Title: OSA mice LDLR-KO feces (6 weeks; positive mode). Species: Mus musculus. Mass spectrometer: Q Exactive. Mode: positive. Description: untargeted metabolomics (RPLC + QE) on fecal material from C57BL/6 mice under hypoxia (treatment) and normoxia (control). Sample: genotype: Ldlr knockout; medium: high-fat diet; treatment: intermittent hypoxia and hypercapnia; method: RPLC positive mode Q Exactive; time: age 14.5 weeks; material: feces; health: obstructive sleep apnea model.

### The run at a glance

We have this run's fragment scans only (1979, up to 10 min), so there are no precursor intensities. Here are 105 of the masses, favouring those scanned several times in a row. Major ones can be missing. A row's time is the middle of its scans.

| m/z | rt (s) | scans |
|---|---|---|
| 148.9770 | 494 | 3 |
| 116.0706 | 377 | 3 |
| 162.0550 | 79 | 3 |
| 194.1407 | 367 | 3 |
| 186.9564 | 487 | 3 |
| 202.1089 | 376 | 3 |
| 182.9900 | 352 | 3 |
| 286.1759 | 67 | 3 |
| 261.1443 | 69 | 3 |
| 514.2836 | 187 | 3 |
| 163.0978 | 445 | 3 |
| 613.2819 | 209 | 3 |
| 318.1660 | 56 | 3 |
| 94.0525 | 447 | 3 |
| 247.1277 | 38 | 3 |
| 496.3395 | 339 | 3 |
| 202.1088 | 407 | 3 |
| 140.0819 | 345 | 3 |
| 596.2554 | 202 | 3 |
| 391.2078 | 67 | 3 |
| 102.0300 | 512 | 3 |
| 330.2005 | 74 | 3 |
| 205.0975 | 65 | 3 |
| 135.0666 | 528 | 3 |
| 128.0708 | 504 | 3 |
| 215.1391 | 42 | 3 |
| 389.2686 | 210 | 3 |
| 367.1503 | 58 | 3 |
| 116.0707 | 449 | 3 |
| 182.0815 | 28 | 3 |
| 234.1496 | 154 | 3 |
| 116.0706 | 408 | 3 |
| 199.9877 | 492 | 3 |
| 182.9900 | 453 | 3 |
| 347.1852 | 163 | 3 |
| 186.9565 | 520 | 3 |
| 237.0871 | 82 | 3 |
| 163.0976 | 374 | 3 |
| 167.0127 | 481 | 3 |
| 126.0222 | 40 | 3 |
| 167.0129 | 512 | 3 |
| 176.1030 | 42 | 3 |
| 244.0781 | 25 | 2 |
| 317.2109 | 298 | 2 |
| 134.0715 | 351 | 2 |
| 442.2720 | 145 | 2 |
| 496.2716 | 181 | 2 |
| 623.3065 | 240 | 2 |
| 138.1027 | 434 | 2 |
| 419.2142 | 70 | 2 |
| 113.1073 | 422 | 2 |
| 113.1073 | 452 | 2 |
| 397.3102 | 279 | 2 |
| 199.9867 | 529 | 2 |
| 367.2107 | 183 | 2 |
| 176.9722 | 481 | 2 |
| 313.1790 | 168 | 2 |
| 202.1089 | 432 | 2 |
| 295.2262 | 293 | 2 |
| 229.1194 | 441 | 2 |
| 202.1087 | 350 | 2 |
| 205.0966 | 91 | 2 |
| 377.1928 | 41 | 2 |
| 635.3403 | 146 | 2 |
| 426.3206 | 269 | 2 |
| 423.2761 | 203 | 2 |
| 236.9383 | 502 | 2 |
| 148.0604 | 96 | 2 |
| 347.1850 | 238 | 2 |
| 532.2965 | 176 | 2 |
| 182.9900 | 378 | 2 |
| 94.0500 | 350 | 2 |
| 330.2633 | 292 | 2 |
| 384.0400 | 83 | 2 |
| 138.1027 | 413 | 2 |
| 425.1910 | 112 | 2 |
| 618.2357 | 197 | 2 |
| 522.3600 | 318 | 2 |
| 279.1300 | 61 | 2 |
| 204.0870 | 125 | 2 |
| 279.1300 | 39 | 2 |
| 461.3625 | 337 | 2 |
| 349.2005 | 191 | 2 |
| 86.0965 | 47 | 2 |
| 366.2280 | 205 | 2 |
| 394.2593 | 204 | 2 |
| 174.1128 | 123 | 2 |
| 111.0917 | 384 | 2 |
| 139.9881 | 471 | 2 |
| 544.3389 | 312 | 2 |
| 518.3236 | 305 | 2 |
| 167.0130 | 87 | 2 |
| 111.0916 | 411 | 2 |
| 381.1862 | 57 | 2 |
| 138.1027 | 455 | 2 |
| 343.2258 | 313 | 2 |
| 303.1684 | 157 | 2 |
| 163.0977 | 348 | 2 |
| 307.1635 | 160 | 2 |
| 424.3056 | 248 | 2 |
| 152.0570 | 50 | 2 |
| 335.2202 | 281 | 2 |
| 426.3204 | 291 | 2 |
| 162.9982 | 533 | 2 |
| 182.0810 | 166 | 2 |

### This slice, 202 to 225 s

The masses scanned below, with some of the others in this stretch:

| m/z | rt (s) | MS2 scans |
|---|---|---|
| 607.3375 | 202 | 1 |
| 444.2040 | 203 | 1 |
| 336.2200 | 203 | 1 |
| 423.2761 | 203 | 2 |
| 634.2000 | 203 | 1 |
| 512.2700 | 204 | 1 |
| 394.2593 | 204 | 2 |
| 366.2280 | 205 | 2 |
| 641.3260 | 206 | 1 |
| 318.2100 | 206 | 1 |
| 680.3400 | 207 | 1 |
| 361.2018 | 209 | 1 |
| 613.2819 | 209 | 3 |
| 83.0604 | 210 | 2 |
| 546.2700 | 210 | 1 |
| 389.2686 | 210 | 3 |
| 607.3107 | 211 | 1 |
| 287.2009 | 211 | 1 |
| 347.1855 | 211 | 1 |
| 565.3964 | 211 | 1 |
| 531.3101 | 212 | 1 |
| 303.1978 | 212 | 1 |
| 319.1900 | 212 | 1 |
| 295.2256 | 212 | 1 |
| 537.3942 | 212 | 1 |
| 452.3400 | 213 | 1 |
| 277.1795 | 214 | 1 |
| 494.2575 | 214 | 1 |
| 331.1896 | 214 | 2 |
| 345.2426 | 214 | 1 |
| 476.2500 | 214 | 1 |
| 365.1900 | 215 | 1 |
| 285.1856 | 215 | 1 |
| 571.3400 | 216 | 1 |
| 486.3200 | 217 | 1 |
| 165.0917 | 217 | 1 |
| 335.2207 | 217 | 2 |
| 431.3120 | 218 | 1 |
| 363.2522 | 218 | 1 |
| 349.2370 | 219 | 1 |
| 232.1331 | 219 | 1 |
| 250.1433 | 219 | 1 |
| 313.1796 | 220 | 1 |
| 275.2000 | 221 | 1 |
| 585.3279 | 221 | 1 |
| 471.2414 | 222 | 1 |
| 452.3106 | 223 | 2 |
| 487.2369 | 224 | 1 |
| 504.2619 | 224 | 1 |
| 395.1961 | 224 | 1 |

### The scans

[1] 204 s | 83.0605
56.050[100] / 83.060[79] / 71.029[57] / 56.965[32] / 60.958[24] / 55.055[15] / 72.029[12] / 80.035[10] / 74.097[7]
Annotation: Losses from the precursor: HCN to 56.050. The ion is C4H7N2+. A better scan would help confirm this.

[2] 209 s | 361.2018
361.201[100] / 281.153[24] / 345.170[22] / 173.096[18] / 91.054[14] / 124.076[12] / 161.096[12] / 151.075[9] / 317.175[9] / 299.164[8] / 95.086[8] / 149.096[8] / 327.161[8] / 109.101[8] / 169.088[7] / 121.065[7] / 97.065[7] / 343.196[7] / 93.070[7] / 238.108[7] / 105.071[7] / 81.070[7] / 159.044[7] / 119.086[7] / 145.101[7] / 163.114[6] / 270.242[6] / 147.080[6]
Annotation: The ion is C21H29O5+. (p = 0.99).
Structure candidates for C21H28O5 [M+H]+, most likely first: CC12OCC3OC4=C5CC=C6CC(O)C(O)CC6(C)C5CCC4(CO1)C32 6%; CC12CCC(=O)C=C1CCC1C2C(O)CC2(C)C1CC1OC12C(=O)CO 3%; Aldosterone, CC12CCC(=O)C=C1CCC1C2C(O)CC2(C=O)C(C(=O)CO)CCC12 3%; something else 88%

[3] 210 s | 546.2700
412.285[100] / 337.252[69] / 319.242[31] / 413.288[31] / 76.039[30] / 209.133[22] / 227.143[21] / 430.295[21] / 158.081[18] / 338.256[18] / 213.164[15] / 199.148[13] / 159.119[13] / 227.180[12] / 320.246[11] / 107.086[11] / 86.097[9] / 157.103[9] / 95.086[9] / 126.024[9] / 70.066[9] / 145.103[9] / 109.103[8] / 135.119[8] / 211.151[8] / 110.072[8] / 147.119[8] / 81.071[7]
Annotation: Tentatively CC(CCC(=O)NCC(=O)O)C1CCC2C3C(O)CC4CC(OS(=O)(=O)O)CCC4(C)C3CC(O)C12C or a related isomer (C26H43NO9S, [M+H]+). (p = 0.52). Likely class: Steroids and steroid derivatives.
Structure candidates for C26H43NO9S [M+H]+, most likely first: CC(CCC(=O)NCC(=O)O)C1CCC2C3C(O)CC4CC(OS(=O)(=O)O)CCC4(C)C3CC(O)C12C 20%; CC(CCC(=O)NCC(=O)O)C1CCC2C3C(OS(=O)(=O)O)CC4CC(O)CCC4(C)C3CC(O)C12C 6%; something else 74%

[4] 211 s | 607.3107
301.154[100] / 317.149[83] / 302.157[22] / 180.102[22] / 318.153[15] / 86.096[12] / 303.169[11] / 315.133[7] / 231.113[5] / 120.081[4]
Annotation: Fragments: 317.149 C17H21N2O4+, 301.154 C17H21N2O3+, 231.113 C13H15N2O2+, 180.102 C10H14NO2+, 120.081 C8H10N+, 86.096 C5H12N+. C33H43N4O7+; most likely C33H42N4O7 as [M+H]+. No structure assigned. (p = 0.74) Likely class: Tetrapyrroles and derivatives.

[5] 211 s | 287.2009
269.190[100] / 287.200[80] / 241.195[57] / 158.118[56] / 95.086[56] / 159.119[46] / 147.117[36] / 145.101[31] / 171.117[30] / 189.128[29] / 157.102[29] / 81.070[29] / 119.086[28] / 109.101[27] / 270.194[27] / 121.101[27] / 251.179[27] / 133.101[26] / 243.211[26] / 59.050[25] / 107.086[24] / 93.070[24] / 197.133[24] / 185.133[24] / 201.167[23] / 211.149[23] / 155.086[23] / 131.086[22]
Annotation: Peaks explained: 269.190 C19H25O+, 241.195 C18H25+, 95.086 C7H11+. The ion is C19H27O2+. (p = 1.00).
Structure candidates for C19H26O2 [M+H]+, most likely first: CC12CCC3C(CC=C4CCCCC43C)C1CC(=O)C2=O 6%; CC12CCC3C(CC=C4CCCC(=O)C43C)C1CCC2=O 4%; something else 90%

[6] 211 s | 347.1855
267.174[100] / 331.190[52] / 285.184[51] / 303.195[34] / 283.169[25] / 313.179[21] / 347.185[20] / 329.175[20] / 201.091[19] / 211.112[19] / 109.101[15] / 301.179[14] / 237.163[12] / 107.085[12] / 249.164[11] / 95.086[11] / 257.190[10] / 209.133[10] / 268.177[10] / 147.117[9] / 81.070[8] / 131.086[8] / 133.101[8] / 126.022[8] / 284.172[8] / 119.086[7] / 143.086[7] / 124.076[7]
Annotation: The ion is C20H27O5+. (p = 1.00)

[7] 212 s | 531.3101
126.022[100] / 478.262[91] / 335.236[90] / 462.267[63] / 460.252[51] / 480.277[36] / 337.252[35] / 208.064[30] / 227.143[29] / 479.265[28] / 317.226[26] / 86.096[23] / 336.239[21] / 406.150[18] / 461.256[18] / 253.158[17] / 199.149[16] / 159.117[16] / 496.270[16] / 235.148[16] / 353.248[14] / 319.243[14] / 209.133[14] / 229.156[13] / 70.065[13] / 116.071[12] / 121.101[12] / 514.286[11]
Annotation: Losses from the precursor: NH3 to 514.286. Tentative composition C26H47N2O7S+. This ion alone may not settle the call. (p = 0.61)

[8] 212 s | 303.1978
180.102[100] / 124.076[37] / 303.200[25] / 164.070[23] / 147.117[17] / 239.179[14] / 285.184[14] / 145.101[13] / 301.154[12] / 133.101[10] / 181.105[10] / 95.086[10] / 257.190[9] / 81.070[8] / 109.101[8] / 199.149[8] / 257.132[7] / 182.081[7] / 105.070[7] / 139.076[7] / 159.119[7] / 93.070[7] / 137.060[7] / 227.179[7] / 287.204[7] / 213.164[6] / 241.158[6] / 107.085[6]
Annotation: Fragments: 285.184 C19H25O2+, 239.179 C18H23+, 147.117 C11H15+, 145.101 C11H13+, 133.101 C10H13+, 95.086 C7H11+. Tentative composition C19H27O3+. Some main peaks are unassigned, so the spectrum may be mixed.

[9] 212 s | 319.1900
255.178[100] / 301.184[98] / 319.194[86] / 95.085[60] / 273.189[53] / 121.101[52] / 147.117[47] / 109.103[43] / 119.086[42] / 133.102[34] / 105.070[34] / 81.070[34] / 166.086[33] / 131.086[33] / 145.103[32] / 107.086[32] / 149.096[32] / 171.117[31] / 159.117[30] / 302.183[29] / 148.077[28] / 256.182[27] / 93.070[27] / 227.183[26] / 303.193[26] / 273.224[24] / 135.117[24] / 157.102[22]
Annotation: Low-mass fragments fit 147.117 C11H15+, 121.101 C9H13+, 119.086 C9H11+, 109.103 C8H13+, 95.085 C7H11+. No confident formula. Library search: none.

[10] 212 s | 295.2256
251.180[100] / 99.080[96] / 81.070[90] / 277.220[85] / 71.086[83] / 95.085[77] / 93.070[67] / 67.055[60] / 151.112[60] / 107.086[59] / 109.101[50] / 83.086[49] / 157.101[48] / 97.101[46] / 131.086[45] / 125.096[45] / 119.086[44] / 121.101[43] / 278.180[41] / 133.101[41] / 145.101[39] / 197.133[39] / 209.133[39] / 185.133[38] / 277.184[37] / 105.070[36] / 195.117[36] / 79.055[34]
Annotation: The ion is C18H31O3+. (p = 0.98)

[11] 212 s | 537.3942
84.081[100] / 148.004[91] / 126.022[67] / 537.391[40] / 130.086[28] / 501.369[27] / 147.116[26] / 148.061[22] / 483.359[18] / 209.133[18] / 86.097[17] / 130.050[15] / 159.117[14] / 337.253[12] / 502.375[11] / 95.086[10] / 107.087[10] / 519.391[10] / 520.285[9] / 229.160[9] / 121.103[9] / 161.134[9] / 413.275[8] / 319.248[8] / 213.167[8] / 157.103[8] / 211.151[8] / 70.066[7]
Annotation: Tentative composition C30H53N2O6+. (p = 0.55).
Structure candidates for C30H52N2O6 [M+H]+, most likely first: Lys-CA, CC(CCC(=O)NC(CCCCN)C(=O)O)C1CCC2C3C(O)CC4CC(O)CCC4(C)C3CC(O)C12C 7%; Lys-bMCA, CC(CCC(=O)NC(CCCCN)C(=O)O)C1CCC2C3C(O)C(O)C4CC(O)CCC4(C)C3CCC12C (in silico) 7%; something else 86%

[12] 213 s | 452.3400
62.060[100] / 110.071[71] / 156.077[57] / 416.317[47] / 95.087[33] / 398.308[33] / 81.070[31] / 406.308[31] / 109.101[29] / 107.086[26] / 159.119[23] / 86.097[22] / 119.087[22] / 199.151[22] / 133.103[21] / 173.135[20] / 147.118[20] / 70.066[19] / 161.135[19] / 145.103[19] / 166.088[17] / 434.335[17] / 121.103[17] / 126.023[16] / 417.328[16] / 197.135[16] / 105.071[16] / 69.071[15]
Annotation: Losses from the precursor: 2 H2O to 416.317, 3 H2O to 398.308. Peaks explained: 416.317 C26H42NO3+, 398.308 C26H40NO2+, 109.101 C8H13+, 95.087 C7H11+, 81.070 C6H9+, 62.060 C2H8NO+. Tentative composition C26H46NO5+. (p = 0.68).
Structure candidates for C26H45NO5 [M+H]+, most likely first: CC(CCC(=O)NCCO)C1CCC2C3C(O)C(O)C4CC(O)CCC4(C)C3CCC12C (in silico) 11%; something else 89%

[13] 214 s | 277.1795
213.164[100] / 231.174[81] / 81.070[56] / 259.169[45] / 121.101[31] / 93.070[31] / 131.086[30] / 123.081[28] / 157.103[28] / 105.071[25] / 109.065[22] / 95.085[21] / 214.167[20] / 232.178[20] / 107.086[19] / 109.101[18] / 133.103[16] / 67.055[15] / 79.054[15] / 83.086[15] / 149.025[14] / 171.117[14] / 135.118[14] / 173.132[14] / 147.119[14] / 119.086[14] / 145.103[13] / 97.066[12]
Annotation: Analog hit: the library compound | C=C1CCC2C(C)(C(=O)O)CCCC2(C)C1CCC(=CCO)CO | [M+H-H2O]+ | delta -42.0470 | -C3H6. 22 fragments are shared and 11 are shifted. That gives C17H25O3+. The scaffold is a hypothesis.

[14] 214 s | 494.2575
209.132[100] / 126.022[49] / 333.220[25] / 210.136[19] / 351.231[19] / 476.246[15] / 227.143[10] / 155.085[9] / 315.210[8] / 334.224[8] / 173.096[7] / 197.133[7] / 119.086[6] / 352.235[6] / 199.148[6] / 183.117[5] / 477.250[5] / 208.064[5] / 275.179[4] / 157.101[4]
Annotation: Assigned ions: 209.132 C16H17+, 126.022 C2H8NO3S+. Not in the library, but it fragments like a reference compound (CC(CCC(=O)NCCS(=O)(=O)O)C1CCC2C3C=CC4CC(=O)CCC4(C)C3CC(O)C12C) offset by -2.0157 = -H2. 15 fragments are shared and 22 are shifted. Formula C26H39NO6S, [M+H]+. The scaffold is a hypothesis.

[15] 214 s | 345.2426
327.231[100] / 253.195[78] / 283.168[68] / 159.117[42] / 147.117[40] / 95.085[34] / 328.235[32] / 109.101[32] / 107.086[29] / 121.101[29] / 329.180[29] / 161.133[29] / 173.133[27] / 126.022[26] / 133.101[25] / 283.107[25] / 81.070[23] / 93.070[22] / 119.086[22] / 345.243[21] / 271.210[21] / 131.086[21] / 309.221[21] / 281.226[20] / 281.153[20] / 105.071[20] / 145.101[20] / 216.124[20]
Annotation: The ion is C22H33O3+. (p = 1.00)

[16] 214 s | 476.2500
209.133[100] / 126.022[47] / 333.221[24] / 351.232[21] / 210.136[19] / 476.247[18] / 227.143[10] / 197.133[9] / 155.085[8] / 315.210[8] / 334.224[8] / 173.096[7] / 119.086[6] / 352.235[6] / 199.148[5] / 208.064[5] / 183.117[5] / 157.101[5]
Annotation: Elutes with scan 14, and together they fit one molecule, C26H39NO6S, as [M+H]+ there and [M+H-H2O]+ here. The ion is then C26H38NO5S+.

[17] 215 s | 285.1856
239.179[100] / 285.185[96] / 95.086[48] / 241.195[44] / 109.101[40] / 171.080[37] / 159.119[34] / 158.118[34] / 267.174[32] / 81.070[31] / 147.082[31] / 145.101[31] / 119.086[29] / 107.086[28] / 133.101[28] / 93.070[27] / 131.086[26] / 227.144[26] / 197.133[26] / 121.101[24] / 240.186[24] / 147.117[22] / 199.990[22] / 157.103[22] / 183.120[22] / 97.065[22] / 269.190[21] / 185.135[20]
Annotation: Peaks explained: 241.195 C18H25+, 239.179 C18H23+, 109.101 C8H13+, 95.086 C7H11+. The ion is C19H25O2+. (p = 1.00)

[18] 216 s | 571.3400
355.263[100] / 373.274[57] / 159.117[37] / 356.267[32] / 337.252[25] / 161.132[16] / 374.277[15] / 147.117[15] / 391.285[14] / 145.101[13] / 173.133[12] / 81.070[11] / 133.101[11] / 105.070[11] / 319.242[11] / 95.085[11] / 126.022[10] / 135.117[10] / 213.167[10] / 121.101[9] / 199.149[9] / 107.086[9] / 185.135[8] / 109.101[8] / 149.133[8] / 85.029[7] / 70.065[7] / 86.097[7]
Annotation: Low-mass fragments fit 173.133 C13H17+, 161.132 C12H17+, 159.117 C12H15+, 147.117 C11H15+, 145.101 C11H13+. No confident formula. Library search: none.

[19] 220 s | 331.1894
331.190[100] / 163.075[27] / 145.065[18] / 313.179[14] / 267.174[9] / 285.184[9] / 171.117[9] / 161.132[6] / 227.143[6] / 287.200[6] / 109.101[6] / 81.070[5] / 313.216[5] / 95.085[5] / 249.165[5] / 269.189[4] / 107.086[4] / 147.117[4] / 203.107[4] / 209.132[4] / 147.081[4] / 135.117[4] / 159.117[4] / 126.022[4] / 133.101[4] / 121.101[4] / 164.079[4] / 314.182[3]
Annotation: Assigned ions: 313.179 C20H25O3+, 163.075 C10H11O2+, 145.065 C10H9O+. The ion is C20H27O4+. (p = 0.99)

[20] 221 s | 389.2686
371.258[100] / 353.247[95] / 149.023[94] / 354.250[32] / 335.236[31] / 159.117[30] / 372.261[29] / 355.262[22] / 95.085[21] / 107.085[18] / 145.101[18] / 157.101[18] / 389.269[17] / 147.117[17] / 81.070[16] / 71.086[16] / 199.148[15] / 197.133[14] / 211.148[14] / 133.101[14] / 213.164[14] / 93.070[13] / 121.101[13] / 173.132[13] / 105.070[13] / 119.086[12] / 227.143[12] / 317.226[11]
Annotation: Fragments: 371.258 C24H35O3+, 353.247 C24H33O2+. The ion is C24H37O4+. Possibly formed in the source. (p = 1.00)

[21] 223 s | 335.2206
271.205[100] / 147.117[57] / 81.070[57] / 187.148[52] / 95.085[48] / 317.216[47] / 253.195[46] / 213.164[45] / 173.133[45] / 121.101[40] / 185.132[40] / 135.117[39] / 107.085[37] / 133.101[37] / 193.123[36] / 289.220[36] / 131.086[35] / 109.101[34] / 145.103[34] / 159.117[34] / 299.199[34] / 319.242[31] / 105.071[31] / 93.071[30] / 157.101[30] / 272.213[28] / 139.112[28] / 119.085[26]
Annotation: C20H31O4+; most likely C20H30O4 as [M+H]+. No structure assigned. (p = 0.93).
Structure candidates for C20H30O4 [M+H]+, most likely first: C=CC1(C)CC(O)C2(CCC3C(C)(C(=O)O)CCCC3(C)C2=O)C1 24%; CC1(C(=O)O)CCCC2(C)C3CCC4CC3(CCC12)CC4C(=O)O 9%; Agathic acid, C=C1CCC2C(C)(C(=O)O)CCCC2(C)C1CCC(C)=CC(=O)O 7%; something else 60%

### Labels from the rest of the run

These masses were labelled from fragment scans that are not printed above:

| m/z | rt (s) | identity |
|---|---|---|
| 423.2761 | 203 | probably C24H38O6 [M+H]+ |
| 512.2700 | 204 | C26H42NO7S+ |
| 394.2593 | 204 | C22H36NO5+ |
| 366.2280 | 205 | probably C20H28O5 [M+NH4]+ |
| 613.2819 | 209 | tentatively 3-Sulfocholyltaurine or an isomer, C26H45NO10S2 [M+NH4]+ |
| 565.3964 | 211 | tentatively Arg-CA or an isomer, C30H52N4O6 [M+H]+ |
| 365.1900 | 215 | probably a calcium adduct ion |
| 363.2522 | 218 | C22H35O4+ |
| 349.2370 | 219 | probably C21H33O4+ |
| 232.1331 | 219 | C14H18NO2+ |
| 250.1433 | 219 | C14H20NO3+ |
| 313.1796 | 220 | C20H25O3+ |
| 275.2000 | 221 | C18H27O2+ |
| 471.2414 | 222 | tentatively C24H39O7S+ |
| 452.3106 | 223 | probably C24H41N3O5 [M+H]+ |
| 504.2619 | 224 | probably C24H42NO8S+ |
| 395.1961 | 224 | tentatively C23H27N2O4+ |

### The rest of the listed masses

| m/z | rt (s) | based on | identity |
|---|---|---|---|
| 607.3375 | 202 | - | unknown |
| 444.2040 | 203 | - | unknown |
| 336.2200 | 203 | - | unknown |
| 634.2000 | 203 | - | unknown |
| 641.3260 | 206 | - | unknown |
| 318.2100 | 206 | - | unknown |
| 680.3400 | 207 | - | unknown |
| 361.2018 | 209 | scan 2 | C21H29O5+ |
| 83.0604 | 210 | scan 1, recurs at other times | probably C4H7N2+ (perhaps background, or a peak's tail) |
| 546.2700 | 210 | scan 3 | tentatively CC(CCC(=O)NCC(=O)O)C1CCC2C3C(O)CC4CC(OS(=O)(=O)O)CCC4(C)C3CC(O)C12C or an isomer, C26H43NO9S [M+H]+ |
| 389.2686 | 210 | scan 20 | C24H37O4+ |
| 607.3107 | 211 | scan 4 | probably C33H42N4O7 [M+H]+ |
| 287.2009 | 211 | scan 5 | C19H27O2+ |
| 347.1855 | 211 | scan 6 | C20H27O5+ |
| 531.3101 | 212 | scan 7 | tentatively C26H47N2O7S+ |
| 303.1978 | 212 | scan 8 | tentatively C19H27O3+ (the spectrum may be mixed) |
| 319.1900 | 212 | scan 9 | unknown |
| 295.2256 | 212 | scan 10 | C18H31O3+ |
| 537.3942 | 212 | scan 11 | tentatively C30H53N2O6+ |
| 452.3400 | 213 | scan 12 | tentatively C26H46NO5+ |
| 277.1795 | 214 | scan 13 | C17H25O3+ |
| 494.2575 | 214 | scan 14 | probably C26H39NO6S [M+H]+ |
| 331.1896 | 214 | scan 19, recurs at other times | C20H27O4+ (perhaps background, or a peak's tail) |
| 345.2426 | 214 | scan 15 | C22H33O3+ |
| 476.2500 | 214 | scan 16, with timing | probably [M+H-H2O]+ of the molecule that gives 494.2575 (C26H39NO6S) |
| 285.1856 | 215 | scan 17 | C19H25O2+ |
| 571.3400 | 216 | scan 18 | unknown |
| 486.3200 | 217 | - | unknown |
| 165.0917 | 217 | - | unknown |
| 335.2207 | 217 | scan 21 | probably C20H30O4 [M+H]+ |
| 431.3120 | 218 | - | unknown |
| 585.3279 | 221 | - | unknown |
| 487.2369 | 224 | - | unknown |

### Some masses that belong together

- At 214 s, 2 masses probably come from one molecule, C26H39NO6S: 494.2575 [M+H]+ and 476.2500 [M+H-H2O]+.